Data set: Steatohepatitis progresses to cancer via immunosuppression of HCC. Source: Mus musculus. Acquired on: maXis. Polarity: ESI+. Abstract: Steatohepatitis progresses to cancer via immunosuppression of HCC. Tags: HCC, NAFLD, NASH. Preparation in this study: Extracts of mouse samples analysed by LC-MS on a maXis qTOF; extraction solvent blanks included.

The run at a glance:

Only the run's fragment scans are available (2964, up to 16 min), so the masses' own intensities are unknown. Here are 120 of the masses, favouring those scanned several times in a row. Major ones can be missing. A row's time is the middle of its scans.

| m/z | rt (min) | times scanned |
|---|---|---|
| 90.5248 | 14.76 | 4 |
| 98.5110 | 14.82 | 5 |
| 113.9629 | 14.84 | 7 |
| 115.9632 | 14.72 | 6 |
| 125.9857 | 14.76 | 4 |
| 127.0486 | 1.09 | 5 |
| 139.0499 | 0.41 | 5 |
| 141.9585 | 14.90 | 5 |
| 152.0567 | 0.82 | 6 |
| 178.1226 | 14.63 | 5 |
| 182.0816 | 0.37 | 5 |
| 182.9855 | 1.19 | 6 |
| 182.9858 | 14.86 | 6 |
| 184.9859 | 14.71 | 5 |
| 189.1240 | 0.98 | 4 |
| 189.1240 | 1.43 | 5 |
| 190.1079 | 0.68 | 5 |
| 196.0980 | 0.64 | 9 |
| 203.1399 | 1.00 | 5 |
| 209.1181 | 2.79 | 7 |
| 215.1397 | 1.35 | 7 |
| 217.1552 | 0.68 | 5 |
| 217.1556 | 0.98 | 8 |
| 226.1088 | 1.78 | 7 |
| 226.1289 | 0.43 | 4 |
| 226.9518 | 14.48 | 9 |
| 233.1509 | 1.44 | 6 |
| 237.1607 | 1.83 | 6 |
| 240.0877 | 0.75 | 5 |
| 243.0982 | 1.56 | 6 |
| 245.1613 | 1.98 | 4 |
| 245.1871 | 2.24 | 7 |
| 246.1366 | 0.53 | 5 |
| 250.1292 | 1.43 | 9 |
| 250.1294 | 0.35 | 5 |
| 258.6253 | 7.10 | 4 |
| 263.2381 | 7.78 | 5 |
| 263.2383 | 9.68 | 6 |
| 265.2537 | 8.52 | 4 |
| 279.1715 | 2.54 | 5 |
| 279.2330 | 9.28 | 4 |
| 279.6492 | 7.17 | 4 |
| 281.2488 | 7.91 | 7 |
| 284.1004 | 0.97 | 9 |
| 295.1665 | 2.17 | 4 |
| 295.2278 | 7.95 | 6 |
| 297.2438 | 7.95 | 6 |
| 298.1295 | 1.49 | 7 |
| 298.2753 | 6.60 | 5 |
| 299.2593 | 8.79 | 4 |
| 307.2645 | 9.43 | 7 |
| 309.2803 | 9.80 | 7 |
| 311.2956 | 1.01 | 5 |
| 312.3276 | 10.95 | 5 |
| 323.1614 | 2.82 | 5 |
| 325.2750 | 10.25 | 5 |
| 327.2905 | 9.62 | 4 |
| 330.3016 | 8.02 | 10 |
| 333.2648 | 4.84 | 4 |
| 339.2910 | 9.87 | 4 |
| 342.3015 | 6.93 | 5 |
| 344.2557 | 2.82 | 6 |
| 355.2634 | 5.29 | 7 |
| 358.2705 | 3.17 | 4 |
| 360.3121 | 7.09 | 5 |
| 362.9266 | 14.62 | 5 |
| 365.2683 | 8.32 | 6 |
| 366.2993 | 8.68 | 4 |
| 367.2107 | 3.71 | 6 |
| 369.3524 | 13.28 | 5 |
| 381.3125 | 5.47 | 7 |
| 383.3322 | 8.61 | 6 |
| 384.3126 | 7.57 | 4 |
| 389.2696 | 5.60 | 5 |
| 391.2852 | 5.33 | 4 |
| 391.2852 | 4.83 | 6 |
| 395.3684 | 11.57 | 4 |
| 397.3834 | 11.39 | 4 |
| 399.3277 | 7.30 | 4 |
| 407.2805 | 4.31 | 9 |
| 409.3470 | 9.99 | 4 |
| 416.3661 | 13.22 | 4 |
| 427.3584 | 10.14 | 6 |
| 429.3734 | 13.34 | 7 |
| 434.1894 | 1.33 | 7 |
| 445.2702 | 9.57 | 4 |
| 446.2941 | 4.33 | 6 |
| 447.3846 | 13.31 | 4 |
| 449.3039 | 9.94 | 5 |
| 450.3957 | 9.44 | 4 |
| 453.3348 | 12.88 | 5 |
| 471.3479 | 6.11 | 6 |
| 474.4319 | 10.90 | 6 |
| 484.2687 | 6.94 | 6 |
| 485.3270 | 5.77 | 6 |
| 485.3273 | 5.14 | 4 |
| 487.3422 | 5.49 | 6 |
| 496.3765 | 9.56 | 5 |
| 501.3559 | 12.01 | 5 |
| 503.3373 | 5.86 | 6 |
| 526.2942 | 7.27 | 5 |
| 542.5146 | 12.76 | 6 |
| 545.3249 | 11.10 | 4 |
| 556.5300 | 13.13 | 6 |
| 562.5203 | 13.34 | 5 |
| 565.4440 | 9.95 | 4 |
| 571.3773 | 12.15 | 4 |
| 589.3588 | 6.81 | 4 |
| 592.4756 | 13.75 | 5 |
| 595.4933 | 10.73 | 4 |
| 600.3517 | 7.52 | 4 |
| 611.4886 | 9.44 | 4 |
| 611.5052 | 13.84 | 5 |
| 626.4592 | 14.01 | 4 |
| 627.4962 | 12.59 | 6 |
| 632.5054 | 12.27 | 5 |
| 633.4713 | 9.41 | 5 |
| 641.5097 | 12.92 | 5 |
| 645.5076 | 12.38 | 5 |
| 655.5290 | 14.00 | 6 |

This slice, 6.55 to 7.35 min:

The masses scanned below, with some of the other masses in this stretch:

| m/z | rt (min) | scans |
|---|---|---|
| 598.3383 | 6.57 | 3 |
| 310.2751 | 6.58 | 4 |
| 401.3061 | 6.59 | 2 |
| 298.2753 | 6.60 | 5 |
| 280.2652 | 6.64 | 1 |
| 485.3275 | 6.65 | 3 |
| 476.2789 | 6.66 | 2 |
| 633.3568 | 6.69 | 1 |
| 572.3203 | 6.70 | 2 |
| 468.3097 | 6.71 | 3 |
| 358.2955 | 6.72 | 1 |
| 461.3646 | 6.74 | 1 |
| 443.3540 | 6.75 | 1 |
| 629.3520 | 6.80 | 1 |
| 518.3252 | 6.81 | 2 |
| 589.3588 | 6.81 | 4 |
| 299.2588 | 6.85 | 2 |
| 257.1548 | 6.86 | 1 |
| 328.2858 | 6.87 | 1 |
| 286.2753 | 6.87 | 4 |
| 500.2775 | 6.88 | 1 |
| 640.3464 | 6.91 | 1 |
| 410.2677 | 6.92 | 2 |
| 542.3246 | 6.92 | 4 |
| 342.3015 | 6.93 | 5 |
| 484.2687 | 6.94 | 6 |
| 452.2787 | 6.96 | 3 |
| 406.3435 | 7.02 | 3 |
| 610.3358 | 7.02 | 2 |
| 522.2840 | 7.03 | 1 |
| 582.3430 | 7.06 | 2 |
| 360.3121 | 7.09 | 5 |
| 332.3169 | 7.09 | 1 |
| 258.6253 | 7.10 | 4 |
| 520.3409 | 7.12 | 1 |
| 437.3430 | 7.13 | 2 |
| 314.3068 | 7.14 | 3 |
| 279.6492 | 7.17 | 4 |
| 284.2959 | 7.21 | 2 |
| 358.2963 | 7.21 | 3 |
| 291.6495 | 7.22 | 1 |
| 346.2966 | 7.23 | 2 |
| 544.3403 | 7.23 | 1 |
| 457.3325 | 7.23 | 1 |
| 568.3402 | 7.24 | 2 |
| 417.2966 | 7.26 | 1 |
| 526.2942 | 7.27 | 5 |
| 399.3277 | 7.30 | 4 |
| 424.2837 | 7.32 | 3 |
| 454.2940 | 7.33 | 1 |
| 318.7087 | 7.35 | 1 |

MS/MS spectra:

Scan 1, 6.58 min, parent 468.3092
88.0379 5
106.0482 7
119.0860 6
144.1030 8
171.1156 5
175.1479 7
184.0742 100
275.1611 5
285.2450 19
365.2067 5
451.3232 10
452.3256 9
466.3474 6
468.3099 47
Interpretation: The ion is C22H47NO7P+. Likely class: Glycerophospholipids.
Peak formulas, by exact mass:
  m/z 119.0860 C9H11+
  m/z 175.1479 C13H19+
  m/z 184.0742 C5H15NO4P+
  m/z 285.2450 C20H31N+•
  m/z 468.3099 precursor

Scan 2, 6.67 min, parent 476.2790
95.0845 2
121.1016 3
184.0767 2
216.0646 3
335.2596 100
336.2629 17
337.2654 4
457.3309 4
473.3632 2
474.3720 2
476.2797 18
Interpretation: [M+H]+ of LPE 18:3, C23H42NO7P (rule-based lipid annotation).
Peak formulas, by exact mass:
  m/z 335.2596 C21H35O3+
  m/z 476.2797 precursor

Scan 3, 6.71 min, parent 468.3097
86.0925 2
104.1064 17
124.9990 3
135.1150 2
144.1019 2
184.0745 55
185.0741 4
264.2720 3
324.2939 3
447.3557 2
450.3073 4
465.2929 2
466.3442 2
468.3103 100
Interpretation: LPC 14:0, C22H46NO7P, [M+H]+; lysophosphatidylcholine by its class-specific fragments. The spectrum gives chain length, not branching or attachment site.
Peak formulas, by exact mass:
  m/z 104.1064 C5H14NO+
  m/z 124.9990 C2H6O4P+
  m/z 468.3103 precursor

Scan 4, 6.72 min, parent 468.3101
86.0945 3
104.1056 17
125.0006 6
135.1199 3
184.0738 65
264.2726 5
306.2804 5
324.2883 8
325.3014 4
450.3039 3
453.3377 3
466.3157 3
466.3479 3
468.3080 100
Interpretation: Level 3: LPC 14:0 | C22H46NO7P | [M+H]+.
Peak formulas, by exact mass:
  m/z 125.0006 C2H6O4P+
  m/z 184.0738 C5H15NO4P+
  m/z 306.2804 C20H36NO+
  m/z 324.2883 C20H38NO2+
  m/z 468.3080 precursor

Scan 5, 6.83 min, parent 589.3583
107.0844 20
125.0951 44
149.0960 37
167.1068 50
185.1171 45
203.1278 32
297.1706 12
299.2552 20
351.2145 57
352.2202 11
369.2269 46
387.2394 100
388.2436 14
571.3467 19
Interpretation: Neutral losses: H2O to 571.3467. Fragments with one fitting formula: 149.0960 C10H13O+.

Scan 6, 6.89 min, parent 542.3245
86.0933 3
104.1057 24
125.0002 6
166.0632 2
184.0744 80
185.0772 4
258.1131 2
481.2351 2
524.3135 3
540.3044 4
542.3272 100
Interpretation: lysophosphatidylcholine; LPC 20:5; C28H48NO7P; [M+H]+.
Peak formulas, by exact mass:
  m/z 125.0002 C2H6O4P+
  m/z 542.3272 precursor

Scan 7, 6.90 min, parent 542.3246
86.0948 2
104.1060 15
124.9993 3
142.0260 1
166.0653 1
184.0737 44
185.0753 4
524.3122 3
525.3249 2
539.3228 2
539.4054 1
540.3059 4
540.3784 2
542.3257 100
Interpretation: Lipid: LPC 20:5 (C28H48NO7P, [M+H]+).
Peak formulas, by exact mass:
  m/z 104.1060 C5H14NO+
  m/z 124.9993 C2H6O4P+
  m/z 184.0737 C5H15NO4P+
  m/z 524.3122 C28H47NO6P+ (loss of H2O)
  m/z 542.3257 precursor

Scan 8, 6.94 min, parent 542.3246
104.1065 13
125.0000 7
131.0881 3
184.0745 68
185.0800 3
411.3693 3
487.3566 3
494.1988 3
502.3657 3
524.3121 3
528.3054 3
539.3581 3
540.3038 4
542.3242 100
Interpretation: Level 3: LPC 20:5 | C28H48NO7P | [M+H]+.
Peak formulas, by exact mass:
  m/z 104.1065 C5H14NO+
  m/z 125.0000 C2H6O4P+
  m/z 524.3121 C28H47NO6P+ (loss of H2O)
  m/z 542.3242 precursor

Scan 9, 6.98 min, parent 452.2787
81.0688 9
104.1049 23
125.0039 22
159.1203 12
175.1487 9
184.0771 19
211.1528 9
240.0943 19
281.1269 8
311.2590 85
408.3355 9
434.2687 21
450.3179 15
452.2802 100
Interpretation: The ion is best explained as C21H43NO7P+.
Peak formulas, by exact mass:
  m/z 175.1487 C13H19+
  m/z 311.2590 C19H35O3+
  m/z 434.2687 C21H41NO6P+ (loss of H2O)
  m/z 452.2802 precursor

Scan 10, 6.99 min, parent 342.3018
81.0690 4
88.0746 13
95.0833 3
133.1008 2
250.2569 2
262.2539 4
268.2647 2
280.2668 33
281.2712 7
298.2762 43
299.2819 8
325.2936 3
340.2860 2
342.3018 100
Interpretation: The ion is C20H40NO3+. A better scan would help confirm this.

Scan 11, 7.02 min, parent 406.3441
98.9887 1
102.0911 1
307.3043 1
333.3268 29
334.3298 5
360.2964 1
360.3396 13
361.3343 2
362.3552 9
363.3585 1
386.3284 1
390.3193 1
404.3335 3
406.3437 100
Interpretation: C24H44N3O2+; most likely C24H43N3O2 as [M+H]+. No structure assigned. A better scan would help confirm this.
Peak formulas, by exact mass:
  m/z 102.0911 C5H12NO+
  m/z 333.3268 C22H41N2+ (loss of C2H3NO2)
  m/z 406.3437 precursor

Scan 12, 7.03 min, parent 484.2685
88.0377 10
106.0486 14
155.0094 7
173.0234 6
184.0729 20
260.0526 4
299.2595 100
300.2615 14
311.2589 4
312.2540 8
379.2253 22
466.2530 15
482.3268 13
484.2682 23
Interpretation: Tentatively the lipid LPS 15:0 (C21H42NO9P, [M+H]+).
Peak formulas, by exact mass:
  m/z 155.0094 C3H8O5P+
  m/z 184.0729 C5H15NO4P+
  m/z 260.0526 C6H15NO8P+
  m/z 299.2595 C18H35O3+
  m/z 312.2540 C18H34NO3+
  m/z 379.2253 C18H36O6P+
  m/z 484.2682 precursor

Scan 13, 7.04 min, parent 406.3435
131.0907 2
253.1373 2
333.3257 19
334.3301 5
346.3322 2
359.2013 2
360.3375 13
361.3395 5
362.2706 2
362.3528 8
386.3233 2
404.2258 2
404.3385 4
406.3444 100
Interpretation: Tentative composition C24H44N3O2+.
Structure candidates for C24H43N3O2 [M+H]+, most likely first:
  CCCCCCCCC=CCCCCCCCCNC(Cc1cnc[nH]1)C(=O)O: 10%
  other: 90%
Peak formulas, by exact mass:
  m/z 333.3257 C22H41N2+ (loss of C2H3NO2)
  m/z 360.3375 C23H42N3+ (loss of CH2O2)
  m/z 362.3528 C23H44N3+ (loss of CO2)
  m/z 406.3444 precursor

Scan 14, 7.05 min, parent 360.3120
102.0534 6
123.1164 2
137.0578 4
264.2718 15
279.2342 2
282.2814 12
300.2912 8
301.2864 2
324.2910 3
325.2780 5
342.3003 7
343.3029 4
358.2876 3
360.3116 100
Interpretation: The ion is C20H42NO4+.

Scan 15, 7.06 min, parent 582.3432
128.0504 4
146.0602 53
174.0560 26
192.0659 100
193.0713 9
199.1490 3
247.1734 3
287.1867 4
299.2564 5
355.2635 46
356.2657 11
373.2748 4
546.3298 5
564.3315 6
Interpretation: C34H48NO7+; most likely C34H47NO7 as [M+H]+. No structure assigned. Likely class: Steroids and steroid derivatives.
Structure candidates for C34H47NO7 [M+H]+, most likely first:
  CC(CCC(=O)O)C1CCC2C3C(O)CC4CC(OC(=O)CC5C(=O)Nc6ccccc65)CCC4(C)C3CC(O)C12C (in silico): 17%
  other: 83%
Peak formulas, by exact mass:
  m/z 146.0602 C9H8NO+
  m/z 192.0659 C10H10NO3+
  m/z 299.2564 C18H35O3+
  m/z 355.2635 C24H35O2+
  m/z 373.2748 C24H37O3+
  m/z 564.3315 C34H46NO6+ (loss of H2O)

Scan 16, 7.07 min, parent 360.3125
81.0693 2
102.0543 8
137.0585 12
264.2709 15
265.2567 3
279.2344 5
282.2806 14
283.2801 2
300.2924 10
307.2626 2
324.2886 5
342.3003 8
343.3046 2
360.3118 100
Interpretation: The ion is C20H42NO4+.

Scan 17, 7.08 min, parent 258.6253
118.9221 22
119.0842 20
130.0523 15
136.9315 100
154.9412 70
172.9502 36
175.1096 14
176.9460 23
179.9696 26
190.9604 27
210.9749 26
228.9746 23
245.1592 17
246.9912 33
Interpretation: Likely inorganic or metal-containing ion. A better scan would help confirm this.

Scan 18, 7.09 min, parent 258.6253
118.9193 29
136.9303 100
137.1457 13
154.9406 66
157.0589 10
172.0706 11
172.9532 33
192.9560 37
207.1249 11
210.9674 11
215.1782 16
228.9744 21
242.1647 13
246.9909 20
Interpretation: Likely inorganic or metal-containing ion.

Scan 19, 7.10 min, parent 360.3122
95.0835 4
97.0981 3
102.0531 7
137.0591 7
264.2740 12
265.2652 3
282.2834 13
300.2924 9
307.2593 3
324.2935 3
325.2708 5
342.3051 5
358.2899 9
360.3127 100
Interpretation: The ion is C20H42NO4+. A better scan would help confirm this.

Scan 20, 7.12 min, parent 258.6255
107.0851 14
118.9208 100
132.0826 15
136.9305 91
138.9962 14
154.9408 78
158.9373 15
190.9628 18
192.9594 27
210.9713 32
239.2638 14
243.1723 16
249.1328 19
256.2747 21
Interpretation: Likely inorganic or metal-containing ion. A better scan would help confirm this.

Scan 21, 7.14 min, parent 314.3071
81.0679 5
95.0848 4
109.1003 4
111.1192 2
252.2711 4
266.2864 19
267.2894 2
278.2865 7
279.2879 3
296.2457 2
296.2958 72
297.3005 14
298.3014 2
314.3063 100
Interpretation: C19H40NO2+; most likely C19H39NO2 as [M+H]+. No structure assigned. A better scan would help confirm this.
Peak formulas, by exact mass:
  m/z 95.0848 C7H11+
  m/z 109.1003 C8H13+
  m/z 296.2958 C19H38NO+ (loss of H2O)
  m/z 314.3063 precursor

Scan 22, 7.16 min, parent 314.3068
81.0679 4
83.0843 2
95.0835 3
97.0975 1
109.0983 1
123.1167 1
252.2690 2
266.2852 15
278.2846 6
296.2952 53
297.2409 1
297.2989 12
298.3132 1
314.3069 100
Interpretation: C19H40NO2+; most likely C19H39NO2 as [M+H]+. No structure assigned. A better scan would help confirm this.
Peak formulas, by exact mass:
  m/z 252.2690 C17H34N+ (loss of C2H6O2)
  m/z 266.2852 C18H36N+ (loss of CH4O2)
  m/z 278.2846 C19H36N+ (loss of 2 H2O)
  m/z 296.2952 C19H38NO+ (loss of H2O)
  m/z 314.3069 precursor

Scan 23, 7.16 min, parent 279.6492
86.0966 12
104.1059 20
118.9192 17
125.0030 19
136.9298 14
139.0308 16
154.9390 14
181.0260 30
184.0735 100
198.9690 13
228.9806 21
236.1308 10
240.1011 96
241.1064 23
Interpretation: Unassigned.

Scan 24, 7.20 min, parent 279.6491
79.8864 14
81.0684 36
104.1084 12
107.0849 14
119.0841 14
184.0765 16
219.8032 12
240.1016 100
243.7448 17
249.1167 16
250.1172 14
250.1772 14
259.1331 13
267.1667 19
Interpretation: No annotation.

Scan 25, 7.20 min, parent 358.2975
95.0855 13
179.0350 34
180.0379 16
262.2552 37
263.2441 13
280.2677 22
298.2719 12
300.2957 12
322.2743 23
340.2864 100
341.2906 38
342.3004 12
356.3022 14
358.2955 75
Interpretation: The ion is C20H40NO4+. A better scan would help confirm this.

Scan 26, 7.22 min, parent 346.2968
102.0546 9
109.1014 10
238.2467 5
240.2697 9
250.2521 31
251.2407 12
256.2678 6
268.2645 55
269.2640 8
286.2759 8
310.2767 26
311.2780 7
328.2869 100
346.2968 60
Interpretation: C19H40NO4+; most likely C19H39NO4 as [M+H]+. No structure assigned.

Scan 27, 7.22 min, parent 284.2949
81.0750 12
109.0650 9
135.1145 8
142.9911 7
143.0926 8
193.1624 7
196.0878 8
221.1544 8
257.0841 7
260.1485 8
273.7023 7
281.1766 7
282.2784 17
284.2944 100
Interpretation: Tentative composition C18H38NO+. May be an in-source fragment.

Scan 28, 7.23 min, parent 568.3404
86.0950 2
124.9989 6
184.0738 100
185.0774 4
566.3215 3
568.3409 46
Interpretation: The ion is C30H51NO7P+. Likely class: Glycerophospholipids.
Peak formulas, by exact mass:
  m/z 124.9989 C2H6O4P+
  m/z 184.0738 C5H15NO4P+
  m/z 568.3409 precursor

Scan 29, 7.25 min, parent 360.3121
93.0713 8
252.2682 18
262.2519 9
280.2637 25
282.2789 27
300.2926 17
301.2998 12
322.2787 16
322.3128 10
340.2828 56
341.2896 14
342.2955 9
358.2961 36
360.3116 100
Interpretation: Tentative composition C20H42NO4+.

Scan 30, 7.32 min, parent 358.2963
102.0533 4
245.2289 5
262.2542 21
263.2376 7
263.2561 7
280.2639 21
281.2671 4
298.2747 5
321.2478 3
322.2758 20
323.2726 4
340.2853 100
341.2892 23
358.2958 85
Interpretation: The ion is C20H40NO4+. A better scan would help confirm this.
Peak formulas, by exact mass:
  m/z 262.2542 C18H32N+
  m/z 263.2376 C18H31O+
  m/z 280.2639 C18H34NO+ (loss of C2H6O3)
  m/z 298.2747 C18H36NO2+ (loss of C2H4O2)
  m/z 340.2853 C20H38NO3+ (loss of H2O)
  m/z 358.2958 precursor

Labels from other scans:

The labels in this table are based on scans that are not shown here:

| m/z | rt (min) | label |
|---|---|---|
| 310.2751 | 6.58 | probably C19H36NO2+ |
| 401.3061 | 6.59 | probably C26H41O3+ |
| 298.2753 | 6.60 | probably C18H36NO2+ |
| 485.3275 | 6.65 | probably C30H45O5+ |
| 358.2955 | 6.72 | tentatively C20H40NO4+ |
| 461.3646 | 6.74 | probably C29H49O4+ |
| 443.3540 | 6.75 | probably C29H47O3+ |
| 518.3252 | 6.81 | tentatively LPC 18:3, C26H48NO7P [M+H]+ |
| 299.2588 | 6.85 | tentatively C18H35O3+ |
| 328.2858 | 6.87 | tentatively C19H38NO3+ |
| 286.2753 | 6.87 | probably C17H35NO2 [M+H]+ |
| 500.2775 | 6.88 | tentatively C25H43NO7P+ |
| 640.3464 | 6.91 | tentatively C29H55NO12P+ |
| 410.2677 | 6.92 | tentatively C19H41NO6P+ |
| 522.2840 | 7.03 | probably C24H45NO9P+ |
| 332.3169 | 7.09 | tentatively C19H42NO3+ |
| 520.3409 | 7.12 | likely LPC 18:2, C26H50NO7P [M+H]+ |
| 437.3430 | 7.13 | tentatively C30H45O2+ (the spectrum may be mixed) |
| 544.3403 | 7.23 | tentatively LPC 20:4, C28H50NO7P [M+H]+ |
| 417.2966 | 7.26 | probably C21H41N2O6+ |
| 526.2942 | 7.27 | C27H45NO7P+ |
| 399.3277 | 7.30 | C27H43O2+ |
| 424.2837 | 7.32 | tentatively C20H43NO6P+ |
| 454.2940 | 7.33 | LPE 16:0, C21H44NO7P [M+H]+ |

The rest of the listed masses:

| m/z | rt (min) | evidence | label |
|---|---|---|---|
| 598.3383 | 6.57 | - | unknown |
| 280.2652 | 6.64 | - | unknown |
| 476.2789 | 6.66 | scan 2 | LPE 18:3, C23H42NO7P [M+H]+ |
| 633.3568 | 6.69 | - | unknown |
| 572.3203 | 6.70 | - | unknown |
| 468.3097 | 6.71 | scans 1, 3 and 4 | LPC 14:0, C22H46NO7P [M+H]+ |
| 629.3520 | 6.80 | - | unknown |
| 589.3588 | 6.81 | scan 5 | unknown |
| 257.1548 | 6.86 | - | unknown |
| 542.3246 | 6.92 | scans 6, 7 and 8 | LPC 20:5, C28H48NO7P [M+H]+ |
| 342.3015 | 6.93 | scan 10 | probably C20H40NO3+ |
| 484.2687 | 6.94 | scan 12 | tentatively LPS 15:0, C21H42NO9P [M+H]+ |
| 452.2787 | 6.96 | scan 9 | C21H43NO7P+ |
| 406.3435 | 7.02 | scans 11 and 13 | probably C24H43N3O2 [M+H]+ |
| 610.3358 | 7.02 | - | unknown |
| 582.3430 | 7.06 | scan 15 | probably C34H47NO7 [M+H]+ |
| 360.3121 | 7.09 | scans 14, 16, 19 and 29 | probably C20H42NO4+ |
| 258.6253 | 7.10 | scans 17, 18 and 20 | probably an inorganic or metal-containing ion |
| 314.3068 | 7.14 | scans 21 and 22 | probably C19H39NO2 [M+H]+ |
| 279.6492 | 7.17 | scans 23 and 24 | unknown |
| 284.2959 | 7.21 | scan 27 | tentatively C18H38NO+ |
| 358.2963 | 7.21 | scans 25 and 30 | probably C20H40NO4+ |
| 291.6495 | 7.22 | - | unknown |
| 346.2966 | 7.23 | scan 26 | probably C19H39NO4 [M+H]+ |
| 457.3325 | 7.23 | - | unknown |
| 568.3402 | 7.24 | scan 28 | C30H51NO7P+ |
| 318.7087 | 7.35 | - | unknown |